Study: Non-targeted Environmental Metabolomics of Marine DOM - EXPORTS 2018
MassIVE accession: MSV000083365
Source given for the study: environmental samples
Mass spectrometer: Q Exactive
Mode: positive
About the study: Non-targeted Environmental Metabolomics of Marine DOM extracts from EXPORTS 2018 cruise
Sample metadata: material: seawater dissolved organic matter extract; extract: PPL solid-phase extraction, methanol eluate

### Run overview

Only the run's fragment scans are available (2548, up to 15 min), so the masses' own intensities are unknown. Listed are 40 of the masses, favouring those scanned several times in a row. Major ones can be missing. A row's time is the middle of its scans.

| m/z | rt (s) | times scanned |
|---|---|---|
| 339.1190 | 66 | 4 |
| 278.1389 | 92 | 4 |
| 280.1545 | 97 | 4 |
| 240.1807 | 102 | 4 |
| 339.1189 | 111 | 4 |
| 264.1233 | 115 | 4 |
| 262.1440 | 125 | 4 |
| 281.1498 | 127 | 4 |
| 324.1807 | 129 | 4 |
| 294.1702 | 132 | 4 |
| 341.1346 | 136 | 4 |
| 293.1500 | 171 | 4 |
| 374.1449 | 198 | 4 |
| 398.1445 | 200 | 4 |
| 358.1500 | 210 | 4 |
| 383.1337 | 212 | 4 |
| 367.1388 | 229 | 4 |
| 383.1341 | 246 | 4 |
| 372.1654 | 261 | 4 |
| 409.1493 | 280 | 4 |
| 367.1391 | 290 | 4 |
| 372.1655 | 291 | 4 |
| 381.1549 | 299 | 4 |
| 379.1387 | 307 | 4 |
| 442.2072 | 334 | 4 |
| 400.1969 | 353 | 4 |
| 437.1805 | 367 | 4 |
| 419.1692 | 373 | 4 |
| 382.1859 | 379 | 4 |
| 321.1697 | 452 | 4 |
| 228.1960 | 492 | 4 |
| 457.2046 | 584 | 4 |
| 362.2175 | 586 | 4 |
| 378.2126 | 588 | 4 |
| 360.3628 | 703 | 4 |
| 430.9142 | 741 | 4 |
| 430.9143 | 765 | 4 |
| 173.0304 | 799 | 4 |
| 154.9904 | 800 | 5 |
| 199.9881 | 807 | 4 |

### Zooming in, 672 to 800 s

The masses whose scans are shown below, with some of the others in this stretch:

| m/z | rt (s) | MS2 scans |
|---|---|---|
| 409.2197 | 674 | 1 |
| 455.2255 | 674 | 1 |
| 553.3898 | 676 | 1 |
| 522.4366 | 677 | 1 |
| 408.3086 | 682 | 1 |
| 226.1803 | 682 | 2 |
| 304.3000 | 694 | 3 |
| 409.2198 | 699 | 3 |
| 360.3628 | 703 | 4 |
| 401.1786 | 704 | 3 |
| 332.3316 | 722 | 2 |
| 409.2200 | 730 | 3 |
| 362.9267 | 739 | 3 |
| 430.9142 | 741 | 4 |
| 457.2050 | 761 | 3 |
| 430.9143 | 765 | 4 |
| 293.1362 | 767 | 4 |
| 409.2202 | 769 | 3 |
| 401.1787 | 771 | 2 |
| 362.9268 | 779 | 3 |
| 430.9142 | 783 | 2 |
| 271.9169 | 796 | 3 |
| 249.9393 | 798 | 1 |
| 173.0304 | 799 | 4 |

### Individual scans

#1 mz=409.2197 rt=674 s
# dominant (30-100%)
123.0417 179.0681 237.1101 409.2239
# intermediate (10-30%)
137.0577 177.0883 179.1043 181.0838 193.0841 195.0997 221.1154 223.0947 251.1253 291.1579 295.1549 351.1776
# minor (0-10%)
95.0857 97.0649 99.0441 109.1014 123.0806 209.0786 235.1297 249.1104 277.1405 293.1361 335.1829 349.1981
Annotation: Fragments with one fitting formula: 123.0806 C8H11O+, 109.1014 C8H13+, 99.0441 C5H7O2+, 97.0649 C6H9O+, 95.0857 C7H11+. Tentative formulas, best first: C20H34NaO7+ 0.33. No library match.

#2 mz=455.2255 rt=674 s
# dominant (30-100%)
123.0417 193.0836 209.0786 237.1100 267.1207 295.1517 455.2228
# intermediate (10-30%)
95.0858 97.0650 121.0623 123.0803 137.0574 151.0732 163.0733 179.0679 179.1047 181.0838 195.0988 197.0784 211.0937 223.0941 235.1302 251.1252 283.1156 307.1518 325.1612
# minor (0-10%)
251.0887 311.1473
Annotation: Fragments with one fitting formula: 123.0803 C8H11O+, 97.0650 C6H9O+, 95.0858 C7H11+. Tentative formulas, best first: C21H36NaO9+ 0.35. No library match.

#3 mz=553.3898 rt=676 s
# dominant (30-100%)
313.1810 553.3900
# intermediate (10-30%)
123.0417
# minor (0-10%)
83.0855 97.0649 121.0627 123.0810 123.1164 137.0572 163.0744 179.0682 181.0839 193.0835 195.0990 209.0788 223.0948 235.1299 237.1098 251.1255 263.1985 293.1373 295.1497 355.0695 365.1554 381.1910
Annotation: Best ion formula, uncertain: C30H58NaO5S+.
Assigned peaks: 123.0417 C5H8NaO2+; 123.0810 C8H11O+; 137.0572 C6H10NaO2+; 193.0835 C9H14NaO3+; 209.0788 C9H14NaO4+; 237.1098 C11H18NaO4+; 263.1985 C15H28NaO2+; 313.1810 C15H30NaO3S+; 553.3900 C30H58NaO5S+ precursor

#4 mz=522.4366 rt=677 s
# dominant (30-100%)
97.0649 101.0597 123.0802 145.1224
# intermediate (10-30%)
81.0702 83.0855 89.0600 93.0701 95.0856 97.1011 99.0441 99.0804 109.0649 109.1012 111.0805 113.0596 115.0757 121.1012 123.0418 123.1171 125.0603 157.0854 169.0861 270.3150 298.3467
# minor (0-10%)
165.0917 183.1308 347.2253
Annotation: Best ion formula, uncertain: C28H60NO7+. This ion alone may not settle the call.
Assigned peaks: 81.0702 C6H9+; 83.0855 C6H11+; 93.0701 C7H9+; 95.0856 C7H11+; 97.0649 C6H9O+; 97.1011 C7H13+; 99.0441 C5H7O2+; 99.0804 C6H11O+; 101.0597 C5H9O2+; 109.0649 C7H9O+; 109.1012 C8H13+; 111.0805 C7H11O+; 113.0596 C6H9O2+; 115.0757 C6H11O2+; 121.1012 C9H13+; 123.0802 C8H11O+; 123.1171 C9H15+; 125.0603 C7H9O2+; 145.1224 C8H17O2+; 157.0854 C8H13O3+; 165.0917 C10H13O2+; 169.0861 C9H13O3+; 270.3150 C18H40N+; 298.3467 C20H44N+

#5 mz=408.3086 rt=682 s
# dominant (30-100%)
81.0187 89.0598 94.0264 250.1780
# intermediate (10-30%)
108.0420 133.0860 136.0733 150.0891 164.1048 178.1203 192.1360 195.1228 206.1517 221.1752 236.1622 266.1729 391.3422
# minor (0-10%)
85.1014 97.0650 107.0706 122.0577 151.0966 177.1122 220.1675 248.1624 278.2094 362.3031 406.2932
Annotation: Best ion formula, uncertain: C22H43NNaO4+.
Assigned peaks: 85.1014 C6H13+; 94.0264 C3H5NNaO+; 97.0650 C6H9O+; 107.0706 C4H11O3+; 108.0420 C4H7NNaO+; 122.0577 C5H9NNaO+; 136.0733 C6H11NNaO+; 150.0891 C7H13NNaO+; 151.0966 C6H15O4+; 164.1048 C8H15NNaO+; 178.1203 C9H17NNaO+; 192.1360 C10H19NNaO+; 206.1517 C11H21NNaO+; 220.1675 C12H23NNaO+; 221.1752 C11H25O4+; 236.1622 C12H23NNaO2+; 248.1624 C13H23NNaO2+; 250.1780 C13H25NNaO2+; 266.1729 C13H25NNaO3+; 278.2094 C15H29NNaO2+; 362.3031 C21H41NNaO2+ (loss of CH2O2)

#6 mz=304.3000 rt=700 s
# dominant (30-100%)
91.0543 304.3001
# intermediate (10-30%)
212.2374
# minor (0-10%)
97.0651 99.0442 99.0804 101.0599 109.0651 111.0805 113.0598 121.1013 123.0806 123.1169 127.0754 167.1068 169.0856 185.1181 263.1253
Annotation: Benzododecinium, CCCCCCCCCCCC[N+](C)(C)Cc1ccccc1 or a close isomer (C21H38N, [M]+). Class: Benzene and substituted derivatives. This scan alone may not settle the call.
Assigned peaks: 91.0543 C7H7+; 212.2374 C14H30N+ (loss of C7H8); 304.3001 C21H38N+ precursor

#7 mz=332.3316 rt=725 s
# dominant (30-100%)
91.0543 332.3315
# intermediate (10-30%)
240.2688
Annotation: Benzyl-dimethyl-tetradecylammonium, CCCCCCCCCCCCCC[N+](C)(C)Cc1ccccc1 or a close isomer (C23H42N, [M]+). Class: Benzene and substituted derivatives.
Assigned peaks: 91.0543 C7H7+; 240.2688 C16H34N+ (loss of C7H8); 332.3315 C23H42N+ precursor

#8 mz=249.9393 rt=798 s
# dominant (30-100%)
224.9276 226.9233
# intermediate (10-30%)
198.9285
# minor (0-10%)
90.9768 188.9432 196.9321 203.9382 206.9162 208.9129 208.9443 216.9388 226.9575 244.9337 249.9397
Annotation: Likely inorganic or metal-containing ion.

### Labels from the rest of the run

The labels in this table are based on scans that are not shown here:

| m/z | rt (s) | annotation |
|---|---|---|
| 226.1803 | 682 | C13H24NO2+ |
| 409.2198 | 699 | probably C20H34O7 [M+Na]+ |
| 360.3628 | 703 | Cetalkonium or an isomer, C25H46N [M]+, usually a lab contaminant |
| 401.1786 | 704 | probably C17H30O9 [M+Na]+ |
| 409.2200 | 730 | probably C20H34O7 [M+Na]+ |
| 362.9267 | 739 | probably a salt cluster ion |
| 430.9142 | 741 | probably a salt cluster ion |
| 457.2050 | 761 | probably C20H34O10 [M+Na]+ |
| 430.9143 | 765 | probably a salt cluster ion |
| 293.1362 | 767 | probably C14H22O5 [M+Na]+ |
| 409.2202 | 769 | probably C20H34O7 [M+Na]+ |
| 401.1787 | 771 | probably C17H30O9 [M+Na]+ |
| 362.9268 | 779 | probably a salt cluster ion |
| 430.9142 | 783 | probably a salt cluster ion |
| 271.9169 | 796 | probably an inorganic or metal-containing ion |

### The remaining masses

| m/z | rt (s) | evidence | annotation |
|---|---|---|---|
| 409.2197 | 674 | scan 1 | unknown |
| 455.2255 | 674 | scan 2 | unknown |
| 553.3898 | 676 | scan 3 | tentatively C30H58NaO5S+ |
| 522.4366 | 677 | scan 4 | tentatively C28H60NO7+ |
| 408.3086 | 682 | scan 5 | tentatively C22H43NNaO4+ |
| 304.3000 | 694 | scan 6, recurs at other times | likely Benzododecinium or an isomer, C21H38N [M]+, usually a lab contaminant (perhaps background, or a peak's tail) |
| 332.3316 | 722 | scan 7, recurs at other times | Benzyl-dimethyl-tetradecylammonium or an isomer, C23H42N [M]+, usually a lab contaminant (perhaps background, or a peak's tail) |
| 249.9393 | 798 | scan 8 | probably an inorganic or metal-containing ion |
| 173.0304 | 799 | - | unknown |